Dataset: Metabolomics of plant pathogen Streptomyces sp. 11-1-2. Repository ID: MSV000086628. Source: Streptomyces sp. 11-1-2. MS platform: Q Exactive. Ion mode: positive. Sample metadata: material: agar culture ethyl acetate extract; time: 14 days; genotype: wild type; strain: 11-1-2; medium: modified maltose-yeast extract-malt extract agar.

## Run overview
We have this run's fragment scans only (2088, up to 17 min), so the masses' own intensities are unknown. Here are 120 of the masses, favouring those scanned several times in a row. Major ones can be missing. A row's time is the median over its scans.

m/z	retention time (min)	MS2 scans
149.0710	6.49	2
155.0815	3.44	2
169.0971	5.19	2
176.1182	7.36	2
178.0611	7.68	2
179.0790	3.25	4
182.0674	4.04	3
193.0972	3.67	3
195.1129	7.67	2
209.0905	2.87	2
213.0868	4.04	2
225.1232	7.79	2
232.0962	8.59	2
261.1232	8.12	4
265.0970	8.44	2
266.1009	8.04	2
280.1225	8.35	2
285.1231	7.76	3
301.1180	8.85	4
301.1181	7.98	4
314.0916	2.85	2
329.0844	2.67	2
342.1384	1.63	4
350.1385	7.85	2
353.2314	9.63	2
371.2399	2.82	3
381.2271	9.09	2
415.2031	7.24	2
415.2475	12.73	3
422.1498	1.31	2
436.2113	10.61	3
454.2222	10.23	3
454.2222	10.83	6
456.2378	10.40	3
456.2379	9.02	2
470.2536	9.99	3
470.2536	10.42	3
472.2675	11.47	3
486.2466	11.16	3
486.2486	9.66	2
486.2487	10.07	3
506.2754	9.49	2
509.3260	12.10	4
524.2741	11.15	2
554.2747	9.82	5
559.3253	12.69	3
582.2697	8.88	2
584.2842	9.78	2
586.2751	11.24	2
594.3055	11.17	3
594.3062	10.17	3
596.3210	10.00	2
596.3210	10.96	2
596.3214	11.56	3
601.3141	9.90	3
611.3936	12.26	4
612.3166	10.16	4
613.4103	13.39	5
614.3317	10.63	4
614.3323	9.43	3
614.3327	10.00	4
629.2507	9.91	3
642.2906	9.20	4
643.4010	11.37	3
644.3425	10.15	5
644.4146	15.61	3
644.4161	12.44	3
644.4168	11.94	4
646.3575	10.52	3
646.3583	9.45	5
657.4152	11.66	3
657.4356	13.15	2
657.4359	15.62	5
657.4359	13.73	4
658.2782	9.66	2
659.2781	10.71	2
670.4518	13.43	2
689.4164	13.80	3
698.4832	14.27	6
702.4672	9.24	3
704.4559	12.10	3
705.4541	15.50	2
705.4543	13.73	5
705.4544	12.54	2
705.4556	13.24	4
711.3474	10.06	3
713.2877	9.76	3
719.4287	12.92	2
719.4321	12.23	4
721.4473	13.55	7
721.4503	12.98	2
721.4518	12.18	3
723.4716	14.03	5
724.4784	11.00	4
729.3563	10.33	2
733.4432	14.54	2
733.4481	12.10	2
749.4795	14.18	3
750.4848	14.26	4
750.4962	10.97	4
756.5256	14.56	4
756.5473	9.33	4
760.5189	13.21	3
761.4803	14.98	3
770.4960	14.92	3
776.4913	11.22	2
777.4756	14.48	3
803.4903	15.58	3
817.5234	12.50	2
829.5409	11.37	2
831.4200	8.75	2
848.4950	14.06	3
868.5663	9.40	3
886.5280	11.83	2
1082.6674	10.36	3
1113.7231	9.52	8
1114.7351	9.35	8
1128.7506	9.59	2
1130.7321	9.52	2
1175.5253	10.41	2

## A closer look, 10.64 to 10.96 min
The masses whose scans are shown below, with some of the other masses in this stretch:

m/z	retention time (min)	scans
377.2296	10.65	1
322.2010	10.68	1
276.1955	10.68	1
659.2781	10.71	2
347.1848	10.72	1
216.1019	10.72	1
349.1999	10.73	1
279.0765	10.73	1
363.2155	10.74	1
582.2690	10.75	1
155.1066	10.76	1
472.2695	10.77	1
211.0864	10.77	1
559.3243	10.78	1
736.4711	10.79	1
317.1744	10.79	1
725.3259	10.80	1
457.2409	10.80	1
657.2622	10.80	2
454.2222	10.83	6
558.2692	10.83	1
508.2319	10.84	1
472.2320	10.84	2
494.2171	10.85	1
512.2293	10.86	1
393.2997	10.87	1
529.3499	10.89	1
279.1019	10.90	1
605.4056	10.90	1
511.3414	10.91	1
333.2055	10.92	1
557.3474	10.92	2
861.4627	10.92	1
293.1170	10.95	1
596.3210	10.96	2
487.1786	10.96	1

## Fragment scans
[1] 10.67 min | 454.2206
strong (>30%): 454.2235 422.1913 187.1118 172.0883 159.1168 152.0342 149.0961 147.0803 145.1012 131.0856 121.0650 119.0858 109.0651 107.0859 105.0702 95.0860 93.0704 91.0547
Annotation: Ion formula C26H32NO6+; adduct and structure open. Confidence 0.98.
Peak assignments:
  91.0547 C7H7+
  93.0704 C7H9+
  95.0860 C7H11+
  105.0702 C8H9+
  107.0859 C8H11+
  109.0651 C7H9O+
  119.0858 C9H11+
  121.0650 C8H9O+
  131.0856 C10H11+
  145.1012 C11H13+
  147.0803 C10H11O+
  149.0961 C10H13O+
  152.0342 C7H6NO3+
  159.1168 C12H15+
  172.0883 C12H12O+•
  187.1118 C13H15O+
  454.2235 C26H32NO6+ precursor

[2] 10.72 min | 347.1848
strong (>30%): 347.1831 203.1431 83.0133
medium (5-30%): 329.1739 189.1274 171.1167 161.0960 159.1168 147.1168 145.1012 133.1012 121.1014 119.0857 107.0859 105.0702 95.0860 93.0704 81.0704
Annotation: Ion formula C20H27O5+; adduct and structure open. Confidence 1.00.
Peak assignments:
  81.0704 C6H9+
  83.0133 C4H3O2+
  93.0704 C7H9+
  95.0860 C7H11+
  105.0702 C8H9+
  107.0859 C8H11+
  119.0857 C9H11+
  121.1014 C9H13+
  133.1012 C10H13+
  145.1012 C11H13+
  147.1168 C11H15+
  159.1168 C12H15+
  161.0960 C11H13O+
  171.1167 C13H15+
  189.1274 C13H17O+
  203.1431 C14H19O+
  347.1831 C20H27O5+ precursor

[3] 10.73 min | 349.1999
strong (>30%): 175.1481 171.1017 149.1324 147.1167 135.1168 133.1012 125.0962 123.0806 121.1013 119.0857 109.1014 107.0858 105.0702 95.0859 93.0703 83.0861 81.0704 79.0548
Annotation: By mass alone: 171.1017 C9H15O3+, 149.1324 C11H17+, 147.1167 C11H15+, 135.1168 C10H15+, 133.1012 C10H13+, 125.0962 C8H13O+, 123.0806 C8H11O+, 121.1013 C9H13+, 119.0857 C9H11+, 109.1014 C8H13+, 107.0858 C8H11+, 105.0702 C8H9+, 95.0859 C7H11+, 93.0703 C7H9+, 83.0861 C6H11+, 81.0704 C6H9+, 79.0548 C6H7+. Tentative formulas, best first: C20H29O5+ 0.49.

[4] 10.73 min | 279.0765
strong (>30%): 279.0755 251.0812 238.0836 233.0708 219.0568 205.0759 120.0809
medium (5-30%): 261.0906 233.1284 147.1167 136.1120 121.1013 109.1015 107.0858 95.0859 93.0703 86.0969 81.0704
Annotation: C16H11N2O3+; most likely C16H10N2O3 as [M+H]+. No structure assigned.

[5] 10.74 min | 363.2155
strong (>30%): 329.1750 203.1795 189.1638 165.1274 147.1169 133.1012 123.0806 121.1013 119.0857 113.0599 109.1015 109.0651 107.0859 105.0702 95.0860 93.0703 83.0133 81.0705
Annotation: Best ion formula, uncertain: C21H31O5+. Confidence 0.87.
Peak assignments:
  81.0705 C6H9+
  83.0133 C4H3O2+
  93.0703 C7H9+
  95.0860 C7H11+
  105.0702 C8H9+
  107.0859 C8H11+
  109.0651 C7H9O+
  109.1015 C8H13+
  113.0599 C6H9O2+
  119.0857 C9H11+
  121.1013 C9H13+
  123.0806 C8H11O+
  133.1012 C10H13+
  147.1169 C11H15+
  165.1274 C11H17O+
  189.1638 C14H21+
  203.1795 C15H23+
  329.1750 C20H25O4+

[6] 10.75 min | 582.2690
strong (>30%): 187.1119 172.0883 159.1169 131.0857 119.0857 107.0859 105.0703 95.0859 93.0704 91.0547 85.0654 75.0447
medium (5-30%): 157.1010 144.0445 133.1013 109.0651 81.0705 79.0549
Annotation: By mass alone: 159.1169 C12H15+, 157.1010 C12H13+, 133.1013 C10H13+, 131.0857 C10H11+, 119.0857 C9H11+, 109.0651 C7H9O+, 107.0859 C8H11+, 105.0703 C8H9+, 95.0859 C7H11+, 93.0704 C7H9+, 91.0547 C7H7+, 85.0654 C5H9O+, 81.0705 C6H9+, 79.0549 C6H7+, 75.0447 C3H7O2+. Tentative formulas, best first: C32H40NO9+ 0.49.

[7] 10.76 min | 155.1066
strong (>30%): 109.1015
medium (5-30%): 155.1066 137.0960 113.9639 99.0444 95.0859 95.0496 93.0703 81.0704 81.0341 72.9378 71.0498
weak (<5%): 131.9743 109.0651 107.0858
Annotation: C9H15O2+; most likely C9H14O2 as [M+H]+. No structure assigned. Confidence 0.96.
Candidates for C9H14O2 [M+H]+, with the chance of each:
  2-nonen-4-olide, CCCCCC1C=CC(=O)O1: 0.25
  2-butan-2-yl-2,3-dihydropyran-6-one, CCC(C)C1CC=CC(=O)O1: 0.05
  2-butyl-3-methyl-2H-furan-5-one, CCCCC1OC(=O)C=C1C: 0.03
  something else: 0.67
Peak assignments:
  71.0498 C4H7O+ loss of C5H8O
  81.0341 C5H5O+ loss of C4H10O
  81.0704 C6H9+ loss of C3H6O2
  93.0703 C7H9+ loss of C2H6O2
  95.0496 C6H7O+ loss of C3H8O
  95.0859 C7H11+ loss of C2H4O2
  99.0444 C5H7O2+ loss of C4H8
  107.0858 C8H11+ loss of CH4O2
  109.0651 C7H9O+ loss of C2H6O
  109.1015 C8H13+ loss of CH2O2
  137.0960 C9H13O+ loss of H2O
  155.1066 C9H15O2+ precursor

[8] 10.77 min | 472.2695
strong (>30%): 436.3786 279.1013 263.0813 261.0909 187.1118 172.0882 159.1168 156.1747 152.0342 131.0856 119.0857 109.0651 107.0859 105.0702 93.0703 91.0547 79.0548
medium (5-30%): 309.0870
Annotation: Best ion formula, uncertain: C27H38NO6+. The call may need more than this one scan. Confidence 0.62.
Candidates, with the chance of each:
  CC(=O)OC(C)C=CC(=O)NC1CC(C)C(CC=C(C)C=CC2OC(C)(O)CC3(CO3)C2O)OC1C as [M+H-2H2O]+: 0.05
  C=C1CC2(CO2)C(O)C(C=CC(C)=CCC2OC(C)C(NC(=O)C=CC(C)OC(C)=O)CC2C)O1 as [M+H-H2O]+: 0.05
  something else: 0.90
Peak assignments:
  79.0548 C6H7+
  91.0547 C7H7+
  93.0703 C7H9+
  105.0702 C8H9+
  107.0859 C8H11+
  109.0651 C7H9O+
  119.0857 C9H11+
  131.0856 C10H11+
  152.0342 C7H6NO3+
  156.1747 C10H22N+
  159.1168 C12H15+
  172.0882 C12H12O+•
  187.1118 C13H15O+

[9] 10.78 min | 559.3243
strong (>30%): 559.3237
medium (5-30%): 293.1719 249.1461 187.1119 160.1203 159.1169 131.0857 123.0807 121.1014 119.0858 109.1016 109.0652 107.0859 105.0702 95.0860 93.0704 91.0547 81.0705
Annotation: C30H48NaO8+; most likely C30H48O8 as [M+Na]+. No structure assigned. Confidence 0.87.
Peak assignments:
  81.0705 C6H9+
  91.0547 C7H7+
  93.0704 C7H9+
  95.0860 C7H11+
  105.0702 C8H9+
  107.0859 C8H11+
  109.0652 C7H9O+
  109.1016 C8H13+
  119.0858 C9H11+
  121.1014 C9H13+
  123.0807 C8H11O+
  131.0857 C10H11+
  159.1169 C12H15+
  187.1119 C13H15O+
  249.1461 C13H22NaO3+
  293.1719 C15H26NaO4+
  559.3237 C30H48NaO8+ precursor

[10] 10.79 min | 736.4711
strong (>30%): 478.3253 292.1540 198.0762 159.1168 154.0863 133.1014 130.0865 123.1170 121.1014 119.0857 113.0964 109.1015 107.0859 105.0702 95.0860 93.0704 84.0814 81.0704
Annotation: By mass alone: 159.1168 C12H15+, 154.0863 C8H12NO2+, 133.1014 C10H13+, 130.0865 C6H12NO2+, 123.1170 C9H15+, 121.1014 C9H13+, 119.0857 C9H11+, 113.0964 C7H13O+, 109.1015 C8H13+, 107.0859 C8H11+, 105.0702 C8H9+, 95.0860 C7H11+, 93.0704 C7H9+, 84.0814 C5H10N+, 81.0704 C6H9+.

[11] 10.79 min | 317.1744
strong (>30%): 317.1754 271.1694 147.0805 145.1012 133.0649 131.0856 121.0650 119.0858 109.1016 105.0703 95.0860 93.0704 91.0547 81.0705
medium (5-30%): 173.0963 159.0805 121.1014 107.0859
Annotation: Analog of 3-HYDROXY-4-(SUCCIN-2-YL)-CARYOLANE delta-LACTONE (CC12CCC3C(CC3(C)C)C3(C1)OC(=O)CC(C(=O)O)C3CC2); mass difference -4.0313, -H4. (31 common, 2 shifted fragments) That gives C19H24O4 ([M+H]+). The link is tentative.
Peak assignments:
  81.0705 C6H9+
  91.0547 C7H7+
  93.0704 C7H9+
  95.0860 C7H11+
  105.0703 C8H9+
  107.0859 C8H11+
  109.1016 C8H13+
  119.0858 C9H11+
  121.0650 C8H9O+
  121.1014 C9H13+
  131.0856 C10H11+
  133.0649 C9H9O+
  145.1012 C11H13+
  147.0805 C10H11O+
  159.0805 C11H11O+
  173.0963 C12H13O+
  317.1754 C19H25O4+ precursor

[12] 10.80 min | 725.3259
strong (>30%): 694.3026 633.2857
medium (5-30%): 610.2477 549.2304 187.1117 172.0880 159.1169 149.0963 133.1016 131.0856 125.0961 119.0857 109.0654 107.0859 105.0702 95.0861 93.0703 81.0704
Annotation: By mass alone: 159.1169 C12H15+, 149.0963 C10H13O+, 133.1016 C10H13+, 131.0856 C10H11+, 125.0961 C8H13O+, 119.0857 C9H11+, 109.0654 C7H9O+, 107.0859 C8H11+, 105.0702 C8H9+, 95.0861 C7H11+, 93.0703 C7H9+, 81.0704 C6H9+.

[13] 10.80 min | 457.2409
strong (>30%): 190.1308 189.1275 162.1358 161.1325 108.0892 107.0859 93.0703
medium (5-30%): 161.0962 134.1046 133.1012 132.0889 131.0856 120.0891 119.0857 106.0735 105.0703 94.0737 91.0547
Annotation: By mass alone: 161.1325 C12H17+, 133.1012 C10H13+, 131.0856 C10H11+, 119.0857 C9H11+, 107.0859 C8H11+, 105.0703 C8H9+, 93.0703 C7H9+, 91.0547 C7H7+.

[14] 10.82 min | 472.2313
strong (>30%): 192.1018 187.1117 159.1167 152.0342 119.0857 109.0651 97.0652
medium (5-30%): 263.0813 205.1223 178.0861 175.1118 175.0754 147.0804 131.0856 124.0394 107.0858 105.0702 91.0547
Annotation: By mass alone: 159.1167 C12H15+, 152.0342 C7H6NO3+, 147.0804 C10H11O+, 131.0856 C10H11+, 124.0394 C6H6NO2+, 119.0857 C9H11+, 109.0651 C7H9O+, 107.0858 C8H11+, 105.0702 C8H9+, 97.0652 C6H9O+, 91.0547 C7H7+. Tentative formulas, best first: C26H34NO7+ 0.10.

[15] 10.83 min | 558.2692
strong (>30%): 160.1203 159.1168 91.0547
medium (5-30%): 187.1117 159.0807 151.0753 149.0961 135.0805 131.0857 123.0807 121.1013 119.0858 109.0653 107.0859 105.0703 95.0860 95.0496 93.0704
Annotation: By mass alone: 159.1168 C12H15+, 149.0961 C10H13O+, 135.0805 C9H11O+, 131.0857 C10H11+, 123.0807 C8H11O+, 121.1013 C9H13+, 119.0858 C9H11+, 109.0653 C7H9O+, 107.0859 C8H11+, 105.0703 C8H9+, 95.0860 C7H11+, 95.0496 C6H7O+, 93.0704 C7H9+, 91.0547 C7H7+.

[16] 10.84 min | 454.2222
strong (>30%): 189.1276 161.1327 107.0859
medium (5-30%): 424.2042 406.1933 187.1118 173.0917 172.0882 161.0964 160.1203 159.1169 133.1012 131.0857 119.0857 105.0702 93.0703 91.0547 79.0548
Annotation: Ion formula C26H32NO6+; adduct and structure open. This scan alone may not settle the call. Confidence 0.96.
Peak assignments:
  79.0548 C6H7+
  91.0547 C7H7+
  93.0703 C7H9+
  105.0702 C8H9+
  107.0859 C8H11+
  119.0857 C9H11+
  131.0857 C10H11+
  133.1012 C10H13+
  159.1169 C12H15+
  161.0964 C11H13O+
  161.1327 C12H17+
  172.0882 C12H12O+•
  187.1118 C13H15O+
  189.1276 C13H17O+

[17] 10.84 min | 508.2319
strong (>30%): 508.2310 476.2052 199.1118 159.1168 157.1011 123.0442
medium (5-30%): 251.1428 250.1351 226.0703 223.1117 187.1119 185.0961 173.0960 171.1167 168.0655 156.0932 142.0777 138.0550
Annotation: By mass alone: 171.1167 C13H15+, 168.0655 C8H10NO3+, 159.1168 C12H15+, 157.1011 C12H13+, 138.0550 C7H8NO2+, 123.0442 C7H7O2+.

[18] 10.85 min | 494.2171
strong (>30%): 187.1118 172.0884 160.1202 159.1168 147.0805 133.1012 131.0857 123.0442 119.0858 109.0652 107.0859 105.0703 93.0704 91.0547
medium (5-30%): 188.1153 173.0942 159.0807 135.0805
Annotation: By mass alone: 159.1168 C12H15+, 135.0805 C9H11O+, 133.1012 C10H13+, 131.0857 C10H11+, 123.0442 C7H7O2+, 119.0858 C9H11+, 109.0652 C7H9O+, 107.0859 C8H11+, 105.0703 C8H9+, 93.0704 C7H9+, 91.0547 C7H7+.

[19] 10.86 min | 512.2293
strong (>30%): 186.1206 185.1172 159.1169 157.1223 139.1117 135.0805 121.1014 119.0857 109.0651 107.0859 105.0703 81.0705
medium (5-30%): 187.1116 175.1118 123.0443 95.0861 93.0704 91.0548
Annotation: By mass alone: 159.1169 C12H15+, 157.1223 C9H17O2+, 139.1117 C9H15O+, 135.0805 C9H11O+, 123.0443 C7H7O2+, 121.1014 C9H13+, 119.0857 C9H11+, 109.0651 C7H9O+, 107.0859 C8H11+, 105.0703 C8H9+, 95.0861 C7H11+, 93.0704 C7H9+, 91.0548 C7H7+, 81.0705 C6H9+. Tentative formulas, best first: C28H34NO8+ 0.19.

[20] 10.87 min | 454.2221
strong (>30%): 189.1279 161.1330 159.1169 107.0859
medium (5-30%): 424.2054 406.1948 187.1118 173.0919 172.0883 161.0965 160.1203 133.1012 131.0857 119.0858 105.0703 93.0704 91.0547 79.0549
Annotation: Best ion formula, uncertain: C26H32NO6+. This scan alone may not settle the call. Confidence 0.82.
Peak assignments:
  79.0549 C6H7+
  91.0547 C7H7+
  93.0704 C7H9+
  105.0703 C8H9+
  107.0859 C8H11+
  119.0858 C9H11+
  131.0857 C10H11+
  133.1012 C10H13+
  159.1169 C12H15+
  161.0965 C11H13O+
  161.1330 C12H17+
  172.0883 C12H12O+•
  187.1118 C13H15O+
  189.1279 C13H17O+

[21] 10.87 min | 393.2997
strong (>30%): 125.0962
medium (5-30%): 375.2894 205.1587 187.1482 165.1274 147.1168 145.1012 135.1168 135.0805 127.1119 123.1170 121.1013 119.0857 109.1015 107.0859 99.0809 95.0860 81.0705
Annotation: Ion formula C24H41O4+; adduct and structure open. Confidence 0.99.
Peak assignments:
  81.0705 C6H9+
  95.0860 C7H11+
  99.0809 C6H11O+
  107.0859 C8H11+
  109.1015 C8H13+
  119.0857 C9H11+
  121.1013 C9H13+
  123.1170 C9H15+
  125.0962 C8H13O+
  127.1119 C8H15O+
  135.0805 C9H11O+
  135.1168 C10H15+
  145.1012 C11H13+
  147.1168 C11H15+
  165.1274 C11H17O+
  187.1482 C14H19+
  205.1587 C14H21O+
  375.2894 C24H39O3+ loss of H2O

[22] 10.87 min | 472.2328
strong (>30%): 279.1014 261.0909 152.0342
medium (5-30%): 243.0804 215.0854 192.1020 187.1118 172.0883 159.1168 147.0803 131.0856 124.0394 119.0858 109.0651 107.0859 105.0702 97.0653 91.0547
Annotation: Tentative formulas, best first: C26H34NO7+ 0.84. If C26H34NO7+: fragment formulas: 279.1014 C18H15O3+, 243.0804 C18H11O+, 215.0854 C17H11+, 192.1020 C11H14NO2+, 187.1118 C13H15O+, 159.1168 C12H15+, 152.0342 C7H6NO3+, 147.0803 C10H11O+, 131.0856 C10H11+, 124.0394 C6H6NO2+, 119.0858 C9H11+, 109.0651 C7H9O+, 107.0859 C8H11+, 105.0702 C8H9+, 97.0653 C6H9O+, 91.0547 C7H7+.

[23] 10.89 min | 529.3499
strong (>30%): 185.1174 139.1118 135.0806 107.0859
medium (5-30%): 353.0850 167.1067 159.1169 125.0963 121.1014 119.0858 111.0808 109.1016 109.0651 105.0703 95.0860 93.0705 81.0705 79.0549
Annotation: Ion formula C32H49O6+; adduct and structure open. Confidence 0.97.
Peak assignments:
  79.0549 C6H7+
  81.0705 C6H9+
  93.0705 C7H9+
  95.0860 C7H11+
  105.0703 C8H9+
  107.0859 C8H11+
  109.0651 C7H9O+
  109.1016 C8H13+
  111.0808 C7H11O+
  119.0858 C9H11+
  121.1014 C9H13+
  125.0963 C8H13O+
  135.0806 C9H11O+
  139.1118 C9H15O+
  159.1169 C12H15+
  167.1067 C10H15O2+
  185.1174 C10H17O3+

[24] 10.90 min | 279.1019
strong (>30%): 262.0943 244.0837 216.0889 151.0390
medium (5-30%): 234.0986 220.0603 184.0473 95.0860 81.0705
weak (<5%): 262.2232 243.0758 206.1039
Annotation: By mass alone: 95.0860 C7H11+, 81.0705 C6H9+.

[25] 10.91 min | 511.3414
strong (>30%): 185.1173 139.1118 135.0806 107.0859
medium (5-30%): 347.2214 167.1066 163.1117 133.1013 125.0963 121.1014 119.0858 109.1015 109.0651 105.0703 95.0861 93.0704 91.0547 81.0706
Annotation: Ion formula C32H47O5+; adduct and structure open. Confidence 1.00.
Peak assignments:
  81.0706 C6H9+
  91.0547 C7H7+
  93.0704 C7H9+
  95.0861 C7H11+
  105.0703 C8H9+
  107.0859 C8H11+
  109.0651 C7H9O+
  109.1015 C8H13+
  119.0858 C9H11+
  121.1014 C9H13+
  125.0963 C8H13O+
  133.1013 C10H13+
  135.0806 C9H11O+
  139.1118 C9H15O+
  163.1117 C11H15O+
  167.1066 C10H15O2+
  185.1173 C10H17O3+
  347.2214 C21H31O4+

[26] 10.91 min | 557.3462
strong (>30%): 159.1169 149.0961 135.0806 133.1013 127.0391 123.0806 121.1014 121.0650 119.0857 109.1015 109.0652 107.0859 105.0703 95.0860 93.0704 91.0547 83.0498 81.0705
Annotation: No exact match. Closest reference: Alisol C monoacetate, CC(=O)OC(CC(C)C1=C2CC(O)C3C4(C)CCC(=O)C(C)(C)C4CCC3(C)C2(C)CC1=O)C1OC1(C)C ([M+H]+ 529.3524), shifted by +27.9949 (+CO). (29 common, 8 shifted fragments) Ion C33H49O7+, neutral C33H48O7. The formula is firmer than the structure.
Peak assignments:
  81.0705 C6H9+
  83.0498 C5H7O+
  91.0547 C7H7+
  93.0704 C7H9+
  95.0860 C7H11+
  105.0703 C8H9+
  107.0859 C8H11+
  109.0652 C7H9O+
  109.1015 C8H13+
  119.0857 C9H11+
  121.0650 C8H9O+
  121.1014 C9H13+
  123.0806 C8H11O+
  127.0391 C6H7O3+
  133.1013 C10H13+
  135.0806 C9H11O+
  149.0961 C10H13O+
  159.1169 C12H15+

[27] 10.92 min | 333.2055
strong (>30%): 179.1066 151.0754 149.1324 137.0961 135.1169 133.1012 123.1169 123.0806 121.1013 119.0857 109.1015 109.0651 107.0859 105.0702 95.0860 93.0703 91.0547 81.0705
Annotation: C20H29O4+; most likely C20H28O4 as [M+H]+. No structure assigned. Confidence 0.84.
Candidates for C20H28O4 [M+H]+, with the chance of each:
  pinusolidic acid, C=C1CCC2C(C)(C(=O)O)CCCC2(C)C1CCC1=CCOC1=O: 0.07
  CC1=CC(=O)CC2C1(C)CCC(C)C2(C)CCC1=CC(=O)OC1O: 0.05
  something else: 0.88
Peak assignments:
  81.0705 C6H9+
  91.0547 C7H7+
  93.0703 C7H9+
  95.0860 C7H11+
  105.0702 C8H9+
  107.0859 C8H11+
  109.0651 C7H9O+
  109.1015 C8H13+
  119.0857 C9H11+
  121.1013 C9H13+
  123.0806 C8H11O+
  123.1169 C9H15+
  133.1012 C10H13+
  135.1169 C10H15+
  137.0961 C9H13O+
  149.1324 C11H17+
  151.0754 C9H11O2+
  179.1066 C11H15O2+

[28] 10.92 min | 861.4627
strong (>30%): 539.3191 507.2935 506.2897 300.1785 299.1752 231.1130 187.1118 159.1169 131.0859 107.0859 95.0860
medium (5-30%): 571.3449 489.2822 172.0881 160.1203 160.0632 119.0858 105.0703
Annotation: By mass alone: 159.1169 C12H15+, 131.0859 C10H11+, 119.0858 C9H11+, 107.0859 C8H11+, 105.0703 C8H9+, 95.0860 C7H11+.

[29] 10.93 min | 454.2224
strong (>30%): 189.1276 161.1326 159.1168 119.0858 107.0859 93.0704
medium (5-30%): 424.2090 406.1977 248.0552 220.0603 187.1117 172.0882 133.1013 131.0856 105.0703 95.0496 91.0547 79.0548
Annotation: Best ion formula, uncertain: C26H32NO6+. This scan alone may not settle the call. Confidence 0.76.
Peak assignments:
  79.0548 C6H7+
  91.0547 C7H7+
  93.0704 C7H9+
  95.0496 C6H7O+
  105.0703 C8H9+
  107.0859 C8H11+
  119.0858 C9H11+
  131.0856 C10H11+
  133.1013 C10H13+
  159.1168 C12H15+
  161.1326 C12H17+
  172.0882 C12H12O+•
  187.1117 C13H15O+
  189.1276 C13H17O+
  220.0603 C11H10NO4+
  248.0552 C12H10NO5+

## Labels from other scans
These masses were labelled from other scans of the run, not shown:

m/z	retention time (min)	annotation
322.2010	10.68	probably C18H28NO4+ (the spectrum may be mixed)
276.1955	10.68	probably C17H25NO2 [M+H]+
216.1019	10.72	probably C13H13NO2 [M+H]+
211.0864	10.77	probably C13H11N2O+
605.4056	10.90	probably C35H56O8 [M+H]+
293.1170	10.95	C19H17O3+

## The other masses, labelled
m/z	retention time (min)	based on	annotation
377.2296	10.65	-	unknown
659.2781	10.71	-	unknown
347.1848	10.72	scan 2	C20H27O5+
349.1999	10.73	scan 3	unknown
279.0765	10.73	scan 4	probably C16H10N2O3 [M+H]+
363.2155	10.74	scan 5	tentatively C21H31O5+
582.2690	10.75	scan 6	unknown
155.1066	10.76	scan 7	probably C9H14O2 [M+H]+
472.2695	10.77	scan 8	tentatively C27H38NO6+
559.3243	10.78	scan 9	probably C30H48O8 [M+Na]+
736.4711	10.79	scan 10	unknown
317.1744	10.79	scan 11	probably C19H24O4 [M+H]+
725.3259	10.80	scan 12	unknown
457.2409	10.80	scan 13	unknown
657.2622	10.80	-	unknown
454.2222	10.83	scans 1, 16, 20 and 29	C26H32NO6+
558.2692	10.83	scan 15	unknown
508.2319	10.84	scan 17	unknown
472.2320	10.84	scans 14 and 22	unknown
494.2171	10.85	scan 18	unknown
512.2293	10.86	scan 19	unknown
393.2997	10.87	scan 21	C24H41O4+
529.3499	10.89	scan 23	C32H49O6+
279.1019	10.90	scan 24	unknown
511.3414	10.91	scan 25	C32H47O5+
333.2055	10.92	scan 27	probably C20H28O4 [M+H]+
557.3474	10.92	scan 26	probably C33H48O7 [M+H]+
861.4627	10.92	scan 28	unknown
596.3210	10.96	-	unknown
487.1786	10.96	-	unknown